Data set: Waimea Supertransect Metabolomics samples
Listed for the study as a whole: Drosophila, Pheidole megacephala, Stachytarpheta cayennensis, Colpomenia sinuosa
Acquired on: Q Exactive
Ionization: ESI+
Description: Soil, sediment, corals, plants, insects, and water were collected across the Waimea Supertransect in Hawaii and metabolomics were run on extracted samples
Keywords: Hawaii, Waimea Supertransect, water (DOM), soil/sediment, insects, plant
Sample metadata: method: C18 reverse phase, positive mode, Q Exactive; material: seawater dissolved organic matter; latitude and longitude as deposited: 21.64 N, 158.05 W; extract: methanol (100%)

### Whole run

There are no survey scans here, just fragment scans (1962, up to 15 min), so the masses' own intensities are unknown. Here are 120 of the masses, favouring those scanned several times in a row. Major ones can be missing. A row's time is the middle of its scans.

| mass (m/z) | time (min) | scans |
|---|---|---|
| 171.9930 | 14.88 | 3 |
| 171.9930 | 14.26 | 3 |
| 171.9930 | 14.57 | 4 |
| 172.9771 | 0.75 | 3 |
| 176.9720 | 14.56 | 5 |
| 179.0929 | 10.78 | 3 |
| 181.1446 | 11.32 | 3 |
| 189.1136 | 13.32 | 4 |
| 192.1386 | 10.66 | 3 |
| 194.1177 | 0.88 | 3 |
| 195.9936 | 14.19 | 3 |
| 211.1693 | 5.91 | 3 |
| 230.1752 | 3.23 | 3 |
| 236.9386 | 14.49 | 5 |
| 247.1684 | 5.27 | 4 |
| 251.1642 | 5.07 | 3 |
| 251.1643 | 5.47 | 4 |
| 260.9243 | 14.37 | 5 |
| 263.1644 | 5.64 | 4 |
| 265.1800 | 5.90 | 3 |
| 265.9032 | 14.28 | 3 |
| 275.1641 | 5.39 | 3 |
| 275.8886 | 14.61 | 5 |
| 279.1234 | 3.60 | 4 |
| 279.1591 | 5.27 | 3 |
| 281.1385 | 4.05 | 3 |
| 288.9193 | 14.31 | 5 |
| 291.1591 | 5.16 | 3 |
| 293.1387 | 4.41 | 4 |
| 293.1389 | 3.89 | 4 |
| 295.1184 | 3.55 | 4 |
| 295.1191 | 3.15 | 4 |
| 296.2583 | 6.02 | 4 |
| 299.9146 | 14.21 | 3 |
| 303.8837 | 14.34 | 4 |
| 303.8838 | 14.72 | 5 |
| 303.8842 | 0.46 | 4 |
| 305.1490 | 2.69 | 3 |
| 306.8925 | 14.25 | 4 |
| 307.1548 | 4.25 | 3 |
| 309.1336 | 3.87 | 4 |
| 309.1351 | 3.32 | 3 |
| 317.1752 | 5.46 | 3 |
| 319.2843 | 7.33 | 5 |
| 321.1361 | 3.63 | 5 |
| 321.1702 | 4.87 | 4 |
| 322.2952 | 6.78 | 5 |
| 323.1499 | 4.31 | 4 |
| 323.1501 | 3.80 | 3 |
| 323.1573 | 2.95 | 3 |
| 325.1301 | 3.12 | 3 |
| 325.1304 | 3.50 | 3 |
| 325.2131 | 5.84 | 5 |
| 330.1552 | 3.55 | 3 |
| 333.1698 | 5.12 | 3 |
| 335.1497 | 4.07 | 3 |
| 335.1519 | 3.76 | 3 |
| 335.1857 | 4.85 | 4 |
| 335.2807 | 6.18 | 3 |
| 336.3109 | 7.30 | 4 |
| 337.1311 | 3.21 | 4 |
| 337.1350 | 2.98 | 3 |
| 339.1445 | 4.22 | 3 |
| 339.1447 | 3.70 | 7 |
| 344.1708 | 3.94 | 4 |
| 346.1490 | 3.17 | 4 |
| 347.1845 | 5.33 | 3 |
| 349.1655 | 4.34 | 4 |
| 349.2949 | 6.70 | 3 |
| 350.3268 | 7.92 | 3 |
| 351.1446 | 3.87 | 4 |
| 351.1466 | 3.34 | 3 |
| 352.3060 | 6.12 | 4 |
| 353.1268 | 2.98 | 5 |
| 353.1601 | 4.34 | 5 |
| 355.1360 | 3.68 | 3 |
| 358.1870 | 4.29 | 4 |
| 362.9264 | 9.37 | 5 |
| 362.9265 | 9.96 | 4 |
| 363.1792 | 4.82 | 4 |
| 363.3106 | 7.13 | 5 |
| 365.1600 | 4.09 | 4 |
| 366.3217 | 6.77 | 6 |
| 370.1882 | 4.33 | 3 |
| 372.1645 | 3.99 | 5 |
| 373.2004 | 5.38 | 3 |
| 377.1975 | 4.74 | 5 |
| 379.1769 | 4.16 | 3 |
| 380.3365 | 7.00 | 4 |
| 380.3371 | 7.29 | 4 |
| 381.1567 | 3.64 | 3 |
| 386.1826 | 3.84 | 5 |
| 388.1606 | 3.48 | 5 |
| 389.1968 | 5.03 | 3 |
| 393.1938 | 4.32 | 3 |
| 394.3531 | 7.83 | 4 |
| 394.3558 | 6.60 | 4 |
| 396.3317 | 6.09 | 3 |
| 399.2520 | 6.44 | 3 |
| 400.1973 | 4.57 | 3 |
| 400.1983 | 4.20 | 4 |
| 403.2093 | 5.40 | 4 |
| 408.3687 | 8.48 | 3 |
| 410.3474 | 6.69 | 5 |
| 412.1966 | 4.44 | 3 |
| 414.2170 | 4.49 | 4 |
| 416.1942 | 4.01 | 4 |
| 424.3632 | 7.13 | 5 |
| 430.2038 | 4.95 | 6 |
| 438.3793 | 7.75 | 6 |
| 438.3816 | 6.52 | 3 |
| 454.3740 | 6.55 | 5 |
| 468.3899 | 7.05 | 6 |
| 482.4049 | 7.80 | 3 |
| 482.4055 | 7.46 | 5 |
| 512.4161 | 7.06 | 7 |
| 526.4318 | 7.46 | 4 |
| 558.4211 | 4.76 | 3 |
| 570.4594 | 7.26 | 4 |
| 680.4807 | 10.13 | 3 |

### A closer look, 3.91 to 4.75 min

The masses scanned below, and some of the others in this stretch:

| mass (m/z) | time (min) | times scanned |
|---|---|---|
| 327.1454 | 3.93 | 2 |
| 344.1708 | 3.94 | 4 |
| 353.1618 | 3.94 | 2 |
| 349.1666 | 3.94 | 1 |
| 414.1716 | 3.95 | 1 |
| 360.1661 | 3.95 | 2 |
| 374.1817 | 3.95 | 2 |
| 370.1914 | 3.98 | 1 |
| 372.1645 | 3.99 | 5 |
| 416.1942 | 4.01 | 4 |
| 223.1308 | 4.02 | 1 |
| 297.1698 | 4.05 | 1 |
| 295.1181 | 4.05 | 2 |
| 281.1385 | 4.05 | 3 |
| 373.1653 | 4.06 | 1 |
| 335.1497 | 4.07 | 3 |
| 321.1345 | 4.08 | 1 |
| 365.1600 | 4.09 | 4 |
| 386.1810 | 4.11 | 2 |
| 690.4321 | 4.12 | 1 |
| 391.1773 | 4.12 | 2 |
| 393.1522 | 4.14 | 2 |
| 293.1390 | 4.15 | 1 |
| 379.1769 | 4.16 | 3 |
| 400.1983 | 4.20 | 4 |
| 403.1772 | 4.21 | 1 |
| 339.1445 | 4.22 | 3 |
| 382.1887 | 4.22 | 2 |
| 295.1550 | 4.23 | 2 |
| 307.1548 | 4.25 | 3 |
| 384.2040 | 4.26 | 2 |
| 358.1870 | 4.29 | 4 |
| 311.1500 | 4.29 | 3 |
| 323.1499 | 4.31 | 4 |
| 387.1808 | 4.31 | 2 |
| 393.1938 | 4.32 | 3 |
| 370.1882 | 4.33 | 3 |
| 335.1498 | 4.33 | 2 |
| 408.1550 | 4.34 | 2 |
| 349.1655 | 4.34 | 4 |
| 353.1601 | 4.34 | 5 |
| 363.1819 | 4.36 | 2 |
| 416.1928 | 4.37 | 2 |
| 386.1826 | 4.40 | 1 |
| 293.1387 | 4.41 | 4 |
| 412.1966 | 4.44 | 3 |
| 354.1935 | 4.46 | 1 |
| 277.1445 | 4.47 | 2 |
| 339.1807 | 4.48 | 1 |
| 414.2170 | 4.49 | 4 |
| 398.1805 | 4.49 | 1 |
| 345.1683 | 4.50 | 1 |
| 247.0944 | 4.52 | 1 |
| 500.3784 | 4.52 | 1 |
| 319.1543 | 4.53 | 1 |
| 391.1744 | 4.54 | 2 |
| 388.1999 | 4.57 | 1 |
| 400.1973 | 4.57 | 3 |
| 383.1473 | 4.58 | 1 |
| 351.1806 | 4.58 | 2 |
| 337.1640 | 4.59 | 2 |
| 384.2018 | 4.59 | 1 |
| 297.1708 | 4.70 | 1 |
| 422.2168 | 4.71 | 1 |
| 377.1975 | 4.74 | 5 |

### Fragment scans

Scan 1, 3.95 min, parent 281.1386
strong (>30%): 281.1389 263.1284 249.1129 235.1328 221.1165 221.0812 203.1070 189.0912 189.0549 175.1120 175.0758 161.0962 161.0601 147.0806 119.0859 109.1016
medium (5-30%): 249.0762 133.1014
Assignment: Composition C15H21O5+; not identified further. Confidence 1.00.
Assigned peaks:
- m/z 109.1016 C8H13+
- m/z 119.0859 C9H11+
- m/z 133.1014 C10H13+
- m/z 147.0806 C10H11O+
- m/z 161.0601 C10H9O2+
- m/z 161.0962 C11H13O+
- m/z 175.0758 C11H11O2+
- m/z 175.1120 C12H15O+
- m/z 189.0912 C12H13O2+ loss of C3H8O3
- m/z 203.1070 C13H15O2+ loss of C2H6O3
- m/z 221.0812 C12H13O4+ loss of C3H8O
- m/z 235.1328 C14H19O3+ loss of CH2O2
- m/z 249.1129 C14H17O4+ loss of CH4O
- m/z 263.1284 C15H19O4+ loss of H2O
- m/z 281.1389 precursor

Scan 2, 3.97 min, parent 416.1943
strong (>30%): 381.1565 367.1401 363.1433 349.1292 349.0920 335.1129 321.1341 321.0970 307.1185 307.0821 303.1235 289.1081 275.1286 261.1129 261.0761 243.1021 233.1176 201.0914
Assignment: C19H30NO9+; most likely C19H26O9 as [M+NH4]+. No structure assigned. Confidence 0.92.
Assigned peaks:
- m/z 201.0914 C13H13O2+
- m/z 233.1176 C14H17O3+
- m/z 275.1286 C16H19O4+
- m/z 289.1081 C16H17O5+
- m/z 303.1235 C17H19O5+
- m/z 307.1185 C16H19O6+
- m/z 321.0970 C16H17O7+
- m/z 321.1341 C17H21O6+
- m/z 335.1129 C17H19O7+
- m/z 349.1292 C18H21O7+
- m/z 367.1401 C18H23O8+
- m/z 381.1565 C19H25O8+ loss of H2O + NH3

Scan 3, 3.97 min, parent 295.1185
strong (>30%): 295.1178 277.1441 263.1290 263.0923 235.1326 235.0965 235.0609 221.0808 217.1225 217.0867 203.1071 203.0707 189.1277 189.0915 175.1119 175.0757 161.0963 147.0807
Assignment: Composition C15H19O6+; not identified further. Confidence 0.98.
Assigned peaks:
- m/z 147.0807 C10H11O+
- m/z 161.0963 C11H13O+
- m/z 175.0757 C11H11O2+
- m/z 175.1119 C12H15O+
- m/z 189.0915 C12H13O2+
- m/z 189.1277 C13H17O+
- m/z 203.0707 C12H11O3+ loss of C3H8O3
- m/z 203.1071 C13H15O2+ loss of C2H4O4
- m/z 217.0867 C13H13O3+ loss of C2H6O3
- m/z 217.1225 C14H17O2+ loss of CH2O4
- m/z 221.0808 C12H13O4+ loss of C3H6O2
- m/z 235.0609 C12H11O5+ loss of C3H8O
- m/z 235.0965 C13H15O4+ loss of C2H4O2
- m/z 263.0923 C14H15O5+ loss of CH4O
- m/z 295.1178 precursor

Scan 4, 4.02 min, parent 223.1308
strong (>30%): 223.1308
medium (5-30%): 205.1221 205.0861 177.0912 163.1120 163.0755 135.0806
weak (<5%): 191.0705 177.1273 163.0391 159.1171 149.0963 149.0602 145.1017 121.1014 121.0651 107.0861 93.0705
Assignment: Best ion formula, uncertain: C11H20NaO3+. The call may need more than this one scan.

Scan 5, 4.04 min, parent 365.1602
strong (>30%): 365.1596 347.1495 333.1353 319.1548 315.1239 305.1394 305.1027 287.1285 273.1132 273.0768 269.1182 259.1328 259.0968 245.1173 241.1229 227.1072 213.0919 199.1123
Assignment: Composition C19H25O7+; not identified further. Confidence 1.00.
Assigned peaks:
- m/z 199.1123 C14H15O+
- m/z 213.0919 C14H13O2+
- m/z 227.1072 C15H15O2+
- m/z 241.1229 C16H17O2+
- m/z 245.1173 C15H17O3+
- m/z 259.0968 C15H15O4+
- m/z 259.1328 C16H19O3+
- m/z 269.1182 C17H17O3+
- m/z 273.1132 C16H17O4+ loss of C3H8O3
- m/z 287.1285 C17H19O4+ loss of C2H6O3
- m/z 305.1027 C16H17O6+ loss of C3H8O
- m/z 305.1394 C17H21O5+ loss of C2H4O2
- m/z 315.1239 C18H19O5+
- m/z 319.1548 C18H23O5+ loss of CH2O2
- m/z 333.1353 C18H21O6+ loss of CH4O
- m/z 347.1495 C19H23O6+ loss of H2O
- m/z 365.1596 precursor

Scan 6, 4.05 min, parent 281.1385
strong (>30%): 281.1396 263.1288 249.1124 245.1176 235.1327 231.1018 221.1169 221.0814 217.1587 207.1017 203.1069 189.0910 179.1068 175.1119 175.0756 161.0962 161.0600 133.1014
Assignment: Composition C15H21O5+; not identified further. Confidence 1.00.
Assigned peaks:
- m/z 133.1014 C10H13+
- m/z 161.0600 C10H9O2+
- m/z 161.0962 C11H13O+
- m/z 175.0756 C11H11O2+
- m/z 175.1119 C12H15O+
- m/z 179.1068 C11H15O2+
- m/z 189.0910 C12H13O2+ loss of C3H8O3
- m/z 203.1069 C13H15O2+ loss of C2H6O3
- m/z 207.1017 C12H15O3+ loss of C3H6O2
- m/z 221.0814 C12H13O4+ loss of C3H8O
- m/z 231.1018 C14H15O3+
- m/z 235.1327 C14H19O3+ loss of CH2O2
- m/z 245.1176 C15H17O3+ loss of 2 H2O
- m/z 249.1124 C14H17O4+ loss of CH4O
- m/z 263.1288 C15H19O4+ loss of H2O
- m/z 281.1396 precursor

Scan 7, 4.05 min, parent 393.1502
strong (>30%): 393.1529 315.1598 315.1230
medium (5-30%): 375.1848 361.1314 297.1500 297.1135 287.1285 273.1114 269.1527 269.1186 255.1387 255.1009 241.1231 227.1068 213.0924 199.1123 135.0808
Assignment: C18H26NaO8+; most likely C18H26O8 as [M+Na]+. No structure assigned. This ion alone may not settle the call. Confidence 0.81.
Assigned peaks:
- m/z 135.0808 C9H11O+
- m/z 199.1123 C14H15O+
- m/z 213.0924 C14H13O2+
- m/z 227.1068 C15H15O2+
- m/z 241.1231 C16H17O2+
- m/z 255.1009 C14H16NaO3+
- m/z 255.1387 C17H19O2+
- m/z 269.1186 C17H17O3+
- m/z 269.1527 C16H22NaO2+
- m/z 273.1114 C14H18NaO4+
- m/z 287.1285 C17H19O4+
- m/z 297.1135 C18H17O4+
- m/z 393.1529 precursor

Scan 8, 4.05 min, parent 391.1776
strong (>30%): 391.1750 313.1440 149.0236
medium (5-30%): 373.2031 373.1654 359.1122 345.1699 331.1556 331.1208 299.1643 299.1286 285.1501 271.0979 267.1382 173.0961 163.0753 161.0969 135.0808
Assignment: C21H27O7+; most likely C21H26O7 as [M+H]+. No structure assigned. Confidence 0.93.
Structure candidates for C21H26O7 [M+H]+, most likely first:
- 0.10 Salvinorin B, COC(=O)C1CC(O)C(=O)C2C1(C)CCC1C(=O)OC(c3ccoc3)CC12C
- 0.90 something else
Assigned peaks:
- m/z 135.0808 C9H11O+
- m/z 149.0236 C8H5O3+
- m/z 161.0969 C11H13O+
- m/z 163.0753 C10H11O2+
- m/z 173.0961 C12H13O+
- m/z 267.1382 C18H19O2+
- m/z 271.0979 C16H15O4+
- m/z 285.1501 C18H21O3+
- m/z 299.1286 C18H19O4+ loss of C3H8O3
- m/z 299.1643 C19H23O3+ loss of C2H4O4
- m/z 313.1440 C19H21O4+ loss of C2H6O3
- m/z 331.1556 C19H23O5+ loss of C2H4O2
- m/z 345.1699 C20H25O5+ loss of CH2O2
- m/z 373.1654 C21H25O6+ loss of H2O
- m/z 391.1750 precursor

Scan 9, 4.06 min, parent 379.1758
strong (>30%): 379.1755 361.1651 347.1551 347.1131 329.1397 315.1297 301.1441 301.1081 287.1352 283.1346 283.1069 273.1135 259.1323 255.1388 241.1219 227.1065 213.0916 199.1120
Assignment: C20H27O7+; most likely C20H26O7 as [M+H]+. No structure assigned. Confidence 0.84.
Assigned peaks:
- m/z 199.1120 C14H15O+
- m/z 213.0916 C14H13O2+
- m/z 227.1065 C15H15O2+
- m/z 255.1388 C17H19O2+
- m/z 273.1135 C16H17O4+
- m/z 283.1346 C18H19O3+
- m/z 301.1081 C17H17O5+
- m/z 301.1441 C18H21O4+ loss of C2H6O3
- m/z 329.1397 C19H21O5+
- m/z 361.1651 C20H25O6+ loss of H2O
- m/z 379.1755 precursor

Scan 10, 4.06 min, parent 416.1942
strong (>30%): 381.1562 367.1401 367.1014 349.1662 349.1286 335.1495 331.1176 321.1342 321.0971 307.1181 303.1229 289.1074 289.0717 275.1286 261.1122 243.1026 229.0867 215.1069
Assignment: C19H30NO9+; most likely C19H26O9 as [M+NH4]+. No structure assigned. Confidence 0.93.
Assigned peaks:
- m/z 215.1069 C14H15O2+
- m/z 275.1286 C16H19O4+
- m/z 289.1074 C16H17O5+
- m/z 303.1229 C17H19O5+
- m/z 307.1181 C16H19O6+
- m/z 321.0971 C16H17O7+
- m/z 321.1342 C17H21O6+
- m/z 331.1176 C18H19O6+
- m/z 335.1495 C18H23O6+
- m/z 349.1286 C18H21O7+
- m/z 367.1401 C18H23O8+
- m/z 381.1562 C19H25O8+ loss of H2O + NH3

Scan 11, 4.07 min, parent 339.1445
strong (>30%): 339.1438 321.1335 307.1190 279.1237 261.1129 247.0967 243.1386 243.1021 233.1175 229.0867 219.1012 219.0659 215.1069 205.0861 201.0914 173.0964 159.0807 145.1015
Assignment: Composition C17H23O7+; not identified further. Confidence 1.00.
Assigned peaks:
- m/z 145.1015 C11H13+
- m/z 159.0807 C11H11O+
- m/z 173.0964 C12H13O+
- m/z 201.0914 C13H13O2+
- m/z 205.0861 C12H13O3+
- m/z 215.1069 C14H15O2+
- m/z 219.0659 C12H11O4+
- m/z 229.0867 C14H13O3+
- m/z 233.1175 C14H17O3+
- m/z 243.1021 C15H15O3+
- m/z 243.1386 C16H19O2+ loss of CH4O5
- m/z 247.0967 C14H15O4+ loss of C3H8O3
- m/z 261.1129 C15H17O4+ loss of C2H6O3
- m/z 279.1237 C15H19O5+ loss of C2H4O2
- m/z 307.1190 C16H19O6+ loss of CH4O
- m/z 321.1335 C17H21O6+ loss of H2O
- m/z 339.1438 precursor

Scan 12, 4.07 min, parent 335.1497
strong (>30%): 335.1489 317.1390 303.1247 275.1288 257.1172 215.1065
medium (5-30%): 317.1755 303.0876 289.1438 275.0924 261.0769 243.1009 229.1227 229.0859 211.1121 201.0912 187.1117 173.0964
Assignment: Composition C18H23O6+; not identified further. Confidence 0.99.
Assigned peaks:
- m/z 173.0964 C12H13O+
- m/z 187.1117 C13H15O+
- m/z 201.0912 C13H13O2+
- m/z 211.1121 C15H15O+
- m/z 215.1065 C14H15O2+
- m/z 229.0859 C14H13O3+
- m/z 229.1227 C15H17O2+
- m/z 257.1172 C16H17O3+ loss of C2H6O3
- m/z 261.0769 C14H13O5+ loss of C4H10O
- m/z 275.0924 C15H15O5+ loss of C3H8O
- m/z 275.1288 C16H19O4+ loss of C2H4O2
- m/z 289.1438 C17H21O4+ loss of CH2O2
- m/z 303.1247 C17H19O5+ loss of CH4O
- m/z 317.1390 C18H21O5+ loss of H2O
- m/z 335.1489 precursor

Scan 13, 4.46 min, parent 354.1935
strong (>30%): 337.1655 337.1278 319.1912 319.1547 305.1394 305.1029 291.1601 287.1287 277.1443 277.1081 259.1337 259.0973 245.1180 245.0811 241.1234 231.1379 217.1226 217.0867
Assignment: Probably not a sample metabolite as such: calcium adduct ion, CaC14H34O7+. Confidence 0.62.

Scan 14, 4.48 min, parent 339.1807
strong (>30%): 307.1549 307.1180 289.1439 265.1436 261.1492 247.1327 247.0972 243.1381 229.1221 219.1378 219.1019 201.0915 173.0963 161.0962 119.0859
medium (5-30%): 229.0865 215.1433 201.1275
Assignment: Probably not a sample metabolite as such: calcium adduct ion, CaC15H32O4Na+. Confidence 0.56.

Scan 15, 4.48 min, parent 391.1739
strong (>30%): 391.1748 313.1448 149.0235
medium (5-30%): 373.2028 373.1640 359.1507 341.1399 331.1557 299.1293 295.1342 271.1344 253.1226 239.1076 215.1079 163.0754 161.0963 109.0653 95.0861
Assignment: Best ion formula, uncertain: C21H27O7+. Confidence 0.87.
Structure candidates for C21H26O7 [M+H]+, most likely first:
- 0.32 Salvinorin B, COC(=O)C1CC(O)C(=O)C2C1(C)CCC1C(=O)OC(c3ccoc3)CC12C
- 0.68 something else
Assigned peaks:
- m/z 95.0861 C7H11+
- m/z 109.0653 C7H9O+
- m/z 149.0235 C8H5O3+
- m/z 161.0963 C11H13O+
- m/z 163.0754 C10H11O2+
- m/z 215.1079 C14H15O2+
- m/z 239.1076 C16H15O2+
- m/z 253.1226 C17H17O2+
- m/z 271.1344 C17H19O3+
- m/z 295.1342 C19H19O3+
- m/z 299.1293 C18H19O4+ loss of C3H8O3
- m/z 313.1448 C19H21O4+ loss of C2H6O3
- m/z 331.1557 C19H23O5+ loss of C2H4O2
- m/z 341.1399 C20H21O5+
- m/z 359.1507 C20H23O6+ loss of CH4O
- m/z 391.1748 precursor

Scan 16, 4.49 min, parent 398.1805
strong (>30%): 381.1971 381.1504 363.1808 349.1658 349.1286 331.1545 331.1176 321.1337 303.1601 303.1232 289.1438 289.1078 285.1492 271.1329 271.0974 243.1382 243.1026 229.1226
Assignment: C19H28NO8+; most likely C19H24O8 as [M+NH4]+. No structure assigned. Confidence 0.96.
Assigned peaks:
- m/z 229.1226 C15H17O2+
- m/z 243.1382 C16H19O2+
- m/z 271.0974 C16H15O4+
- m/z 271.1329 C17H19O3+
- m/z 285.1492 C18H21O3+
- m/z 289.1078 C16H17O5+
- m/z 289.1438 C17H21O4+
- m/z 303.1232 C17H19O5+
- m/z 303.1601 C18H23O4+ loss of CH5NO4
- m/z 321.1337 C17H21O6+ loss of C2H7NO2
- m/z 331.1176 C18H19O6+
- m/z 349.1286 C18H21O7+

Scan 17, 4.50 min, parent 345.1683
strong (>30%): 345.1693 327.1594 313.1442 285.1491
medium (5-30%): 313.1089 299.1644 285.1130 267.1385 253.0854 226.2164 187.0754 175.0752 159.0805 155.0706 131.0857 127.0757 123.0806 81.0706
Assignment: Best ion formula, uncertain: C20H25O5+. Confidence 0.80.
Assigned peaks:
- m/z 81.0706 C6H9+
- m/z 123.0806 C8H11O+
- m/z 127.0757 C7H11O2+
- m/z 131.0857 C10H11+
- m/z 155.0706 C8H11O3+
- m/z 159.0805 C11H11O+
- m/z 175.0752 C11H11O2+
- m/z 187.0754 C12H11O2+
- m/z 267.1385 C18H19O2+ loss of C2H6O3
- m/z 285.1130 C17H17O4+ loss of C3H8O
- m/z 285.1491 C18H21O3+ loss of C2H4O2
- m/z 299.1644 C19H23O3+ loss of CH2O2
- m/z 313.1442 C19H21O4+ loss of CH4O
- m/z 327.1594 C20H23O4+ loss of H2O
- m/z 345.1693 precursor

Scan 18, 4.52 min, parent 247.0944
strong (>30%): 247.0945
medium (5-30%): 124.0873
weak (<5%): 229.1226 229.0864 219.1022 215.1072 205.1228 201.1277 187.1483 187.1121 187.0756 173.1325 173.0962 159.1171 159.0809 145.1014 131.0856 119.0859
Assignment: C12H16NaO4+; most likely C12H16O4 as [M+Na]+. No structure assigned. Confidence 0.85.
Assigned peaks:
- m/z 119.0859 C9H11+
- m/z 131.0856 C10H11+
- m/z 145.1014 C11H13+
- m/z 159.0809 C11H11O+
- m/z 173.0962 C12H13O+
- m/z 187.0756 C12H11O2+
- m/z 247.0945 precursor

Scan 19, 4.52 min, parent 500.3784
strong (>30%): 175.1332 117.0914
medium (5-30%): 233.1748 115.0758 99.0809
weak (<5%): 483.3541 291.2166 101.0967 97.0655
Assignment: [M+NH4]+ of C24H50O9; best candidate, uncertain: PPG (8), CC(O)COC(C)COC(C)COC(C)COC(C)COC(C)COC(C)COC(C)CO. Confidence 0.64. Likely class: Organooxygen compounds.
Structure candidates for C24H50O9 [M+NH4]+, most likely first:
- 0.64 PPG (8), CC(O)COC(C)COC(C)COC(C)COC(C)COC(C)COC(C)COC(C)CO
- 0.05 OCCCOCCCOCCCOCCCOCCCOCCCOCCCOCCCO
- 0.04 CC(O)COC(C)COC(C)COC(C)COCC(C)OCC(C)OCC(C)OCC(C)O
- 0.27 something else
Assigned peaks:
- m/z 97.0655 C6H9O+
- m/z 99.0809 C6H11O+
- m/z 101.0967 C6H13O+
- m/z 115.0758 C6H11O2+
- m/z 117.0914 C6H13O2+
- m/z 175.1332 C9H19O3+
- m/z 233.1748 C12H25O4+
- m/z 483.3541 C24H51O9+ loss of NH3

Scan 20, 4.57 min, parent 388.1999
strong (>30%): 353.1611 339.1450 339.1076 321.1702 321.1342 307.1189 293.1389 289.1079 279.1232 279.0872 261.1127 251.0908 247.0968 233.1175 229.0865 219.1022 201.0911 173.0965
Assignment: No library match. No confident formula.

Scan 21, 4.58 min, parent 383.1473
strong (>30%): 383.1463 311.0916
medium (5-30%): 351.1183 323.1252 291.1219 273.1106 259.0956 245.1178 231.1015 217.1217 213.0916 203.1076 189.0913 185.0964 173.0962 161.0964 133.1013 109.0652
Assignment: Best ion formula, uncertain: C20H24NaO6+.

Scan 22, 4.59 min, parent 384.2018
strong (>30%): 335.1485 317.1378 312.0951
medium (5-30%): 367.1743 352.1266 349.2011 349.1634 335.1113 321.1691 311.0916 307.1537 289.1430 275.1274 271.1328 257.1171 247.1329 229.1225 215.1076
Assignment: Composition C19H30NO7+; not identified further. This scan alone may not settle the call.

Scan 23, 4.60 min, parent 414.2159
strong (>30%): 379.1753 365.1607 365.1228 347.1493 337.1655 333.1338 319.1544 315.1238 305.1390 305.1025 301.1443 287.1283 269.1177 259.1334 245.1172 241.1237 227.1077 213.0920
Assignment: Probably not a sample metabolite as such: calcium adduct ion, CaC16H39N2O5Cl+. Confidence 0.52.

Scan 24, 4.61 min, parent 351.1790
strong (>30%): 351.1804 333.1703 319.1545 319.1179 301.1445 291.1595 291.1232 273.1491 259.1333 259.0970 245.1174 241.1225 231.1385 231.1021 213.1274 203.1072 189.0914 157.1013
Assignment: C19H27O6+; most likely C19H26O6 as [M+H]+. No structure assigned. Confidence 0.86.
Assigned peaks:
- m/z 157.1013 C12H13+
- m/z 189.0914 C12H13O2+
- m/z 203.1072 C13H15O2+
- m/z 213.1274 C15H17O+
- m/z 231.1021 C14H15O3+
- m/z 231.1385 C15H19O2+
- m/z 241.1225 C16H17O2+
- m/z 245.1174 C15H17O3+
- m/z 259.1333 C16H19O3+ loss of C3H8O3
- m/z 273.1491 C17H21O3+ loss of C2H6O3
- m/z 291.1232 C16H19O5+ loss of C3H8O
- m/z 291.1595 C17H23O4+ loss of C2H4O2
- m/z 301.1445 C18H21O4+
- m/z 319.1545 C18H23O5+ loss of CH4O
- m/z 333.1703 C19H25O5+ loss of H2O
- m/z 351.1804 precursor

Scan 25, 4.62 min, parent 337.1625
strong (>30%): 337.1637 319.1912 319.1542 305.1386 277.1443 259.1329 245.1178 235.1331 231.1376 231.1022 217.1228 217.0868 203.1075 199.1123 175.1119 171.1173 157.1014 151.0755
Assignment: Probably not a sample metabolite as such: calcium adduct ion, CaC13H31NO4S+. Confidence 0.65.

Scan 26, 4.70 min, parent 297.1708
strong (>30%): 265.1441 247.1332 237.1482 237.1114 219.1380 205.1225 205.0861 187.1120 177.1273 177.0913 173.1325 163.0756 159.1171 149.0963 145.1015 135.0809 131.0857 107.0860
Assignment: Best ion formula, uncertain: C16H25O5+. Confidence 0.76.
Assigned peaks:
- m/z 107.0860 C8H11+
- m/z 131.0857 C10H11+
- m/z 135.0809 C9H11O+
- m/z 145.1015 C11H13+
- m/z 149.0963 C10H13O+
- m/z 159.1171 C12H15+
- m/z 163.0756 C10H11O2+
- m/z 173.1325 C13H17+
- m/z 177.0913 C11H13O2+
- m/z 177.1273 C12H17O+
- m/z 187.1120 C13H15O+
- m/z 205.1225 C13H17O2+ loss of C3H8O3
- m/z 219.1380 C14H19O2+ loss of C2H6O3
- m/z 247.1332 C15H19O3+
- m/z 265.1441 C15H21O4+ loss of CH4O

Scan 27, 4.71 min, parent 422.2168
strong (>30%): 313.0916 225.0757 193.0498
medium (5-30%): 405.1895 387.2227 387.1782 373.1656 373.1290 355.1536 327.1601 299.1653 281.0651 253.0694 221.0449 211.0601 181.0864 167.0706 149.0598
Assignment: C22H32NO7+; most likely C22H28O7 as [M+NH4]+. No structure assigned. Confidence 0.81.
Structure candidates for C22H28O7 [M+NH4]+, most likely first:
- 0.14 Trichorabdal B, C=C1C(=O)C23CC1CC(O)C2C1(CCCC(C)(COC(C)=O)C1C=O)COC3=O
- 0.11 C=C1C(=O)C23CC1CCC2C1(CCC(O)C(C)(COC(C)=O)C1C=O)COC3=O
- 0.07 C=C1C(=O)C23CC1CCC2C12COC(O)C1C(C)(C)C(OC(C)=O)CC2OC3=O
- 0.68 something else
Assigned peaks:
- m/z 149.0598 C9H9O2+
- m/z 167.0706 C9H11O3+
- m/z 181.0864 C10H13O3+
- m/z 193.0498 C10H9O4+
- m/z 211.0601 C10H11O5+
- m/z 221.0449 C11H9O5+
- m/z 225.0757 C11H13O5+
- m/z 299.1653 C19H23O3+
- m/z 327.1601 C20H23O4+
- m/z 355.1536 C21H23O5+
- m/z 373.1656 C21H25O6+

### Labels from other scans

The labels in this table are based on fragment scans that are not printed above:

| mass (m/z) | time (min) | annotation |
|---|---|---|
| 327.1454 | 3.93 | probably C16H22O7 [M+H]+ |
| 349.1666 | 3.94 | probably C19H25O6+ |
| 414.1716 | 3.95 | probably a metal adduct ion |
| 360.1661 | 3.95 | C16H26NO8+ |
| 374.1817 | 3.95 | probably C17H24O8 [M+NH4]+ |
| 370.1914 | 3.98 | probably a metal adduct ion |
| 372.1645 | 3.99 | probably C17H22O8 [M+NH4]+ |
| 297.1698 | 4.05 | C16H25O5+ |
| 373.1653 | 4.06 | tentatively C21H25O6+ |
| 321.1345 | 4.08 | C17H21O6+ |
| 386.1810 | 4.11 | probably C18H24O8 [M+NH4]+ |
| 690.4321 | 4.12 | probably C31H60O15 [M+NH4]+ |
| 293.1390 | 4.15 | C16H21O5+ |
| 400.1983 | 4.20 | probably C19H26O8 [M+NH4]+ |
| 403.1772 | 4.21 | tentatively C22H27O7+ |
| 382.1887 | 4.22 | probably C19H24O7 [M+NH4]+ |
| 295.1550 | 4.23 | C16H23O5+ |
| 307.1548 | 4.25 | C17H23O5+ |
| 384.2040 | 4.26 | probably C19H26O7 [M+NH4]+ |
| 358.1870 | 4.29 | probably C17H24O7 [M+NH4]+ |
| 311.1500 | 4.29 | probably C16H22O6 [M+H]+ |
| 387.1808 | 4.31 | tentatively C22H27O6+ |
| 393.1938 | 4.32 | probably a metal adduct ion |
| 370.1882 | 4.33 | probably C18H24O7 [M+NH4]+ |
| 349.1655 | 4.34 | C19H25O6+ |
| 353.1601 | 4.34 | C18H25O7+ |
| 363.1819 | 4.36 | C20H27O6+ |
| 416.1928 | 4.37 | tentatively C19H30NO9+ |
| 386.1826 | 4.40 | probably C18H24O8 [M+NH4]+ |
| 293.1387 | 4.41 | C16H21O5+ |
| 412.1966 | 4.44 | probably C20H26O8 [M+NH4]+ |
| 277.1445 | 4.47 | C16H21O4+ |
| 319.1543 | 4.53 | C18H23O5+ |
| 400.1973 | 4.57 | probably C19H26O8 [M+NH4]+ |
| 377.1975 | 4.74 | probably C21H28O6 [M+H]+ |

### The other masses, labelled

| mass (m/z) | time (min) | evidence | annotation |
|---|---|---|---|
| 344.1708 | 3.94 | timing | probably [M+NH4]+ of the molecule that gives 327.1454 (C16H22O7) |
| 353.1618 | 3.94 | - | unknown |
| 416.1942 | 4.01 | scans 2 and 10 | probably C19H26O9 [M+NH4]+ |
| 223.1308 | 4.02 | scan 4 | tentatively C11H20NaO3+ |
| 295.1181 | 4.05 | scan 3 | C15H19O6+ |
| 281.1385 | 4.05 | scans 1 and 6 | C15H21O5+ |
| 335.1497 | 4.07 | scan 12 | C18H23O6+ |
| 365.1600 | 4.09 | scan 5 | C19H25O7+ |
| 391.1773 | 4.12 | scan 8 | probably C21H26O7 [M+H]+ |
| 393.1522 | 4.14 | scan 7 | probably C18H26O8 [M+Na]+ |
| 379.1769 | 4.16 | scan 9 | probably C20H26O7 [M+H]+ |
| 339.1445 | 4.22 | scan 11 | C17H23O7+ |
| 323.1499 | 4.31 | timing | probably [M+H-H2O]+ of the molecule that gives 358.1870 (C17H24O7) |
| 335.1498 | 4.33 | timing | probably [M+H-H2O]+ of the molecule that gives 370.1882 (C18H24O7) |
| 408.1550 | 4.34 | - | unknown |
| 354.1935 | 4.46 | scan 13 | probably a calcium adduct ion |
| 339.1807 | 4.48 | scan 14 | probably a calcium adduct ion |
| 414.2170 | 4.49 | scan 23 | probably a calcium adduct ion |
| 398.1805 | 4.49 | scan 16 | probably C19H24O8 [M+NH4]+ |
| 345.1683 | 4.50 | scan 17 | tentatively C20H25O5+ |
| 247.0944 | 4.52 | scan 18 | probably C12H16O4 [M+Na]+ |
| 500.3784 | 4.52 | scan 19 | tentatively PPG (8), C24H50O9 [M+NH4]+, usually a lab contaminant |
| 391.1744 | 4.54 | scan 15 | tentatively C21H27O7+ |
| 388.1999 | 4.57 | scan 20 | unknown |
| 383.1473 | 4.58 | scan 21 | tentatively C20H24NaO6+ |
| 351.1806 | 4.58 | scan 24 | probably C19H26O6 [M+H]+ |
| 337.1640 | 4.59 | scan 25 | probably a calcium adduct ion |
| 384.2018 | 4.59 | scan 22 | probably C19H30NO7+ |
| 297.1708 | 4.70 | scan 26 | tentatively C16H25O5+ |
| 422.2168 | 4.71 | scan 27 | probably C22H28O7 [M+NH4]+ |

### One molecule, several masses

- At 3.93 min, 2 masses probably come from one molecule, C16H22O7: 327.1454 [M+H]+ and 344.1708 [M+NH4]+.
- At 4.29 min, 2 masses probably come from one molecule, C17H24O7: 358.1870 [M+NH4]+ and 323.1499 [M+H-H2O]+.
- At 4.33 min, 2 masses probably come from one molecule, C18H24O7: 370.1882 [M+NH4]+ and 335.1498 [M+H-H2O]+.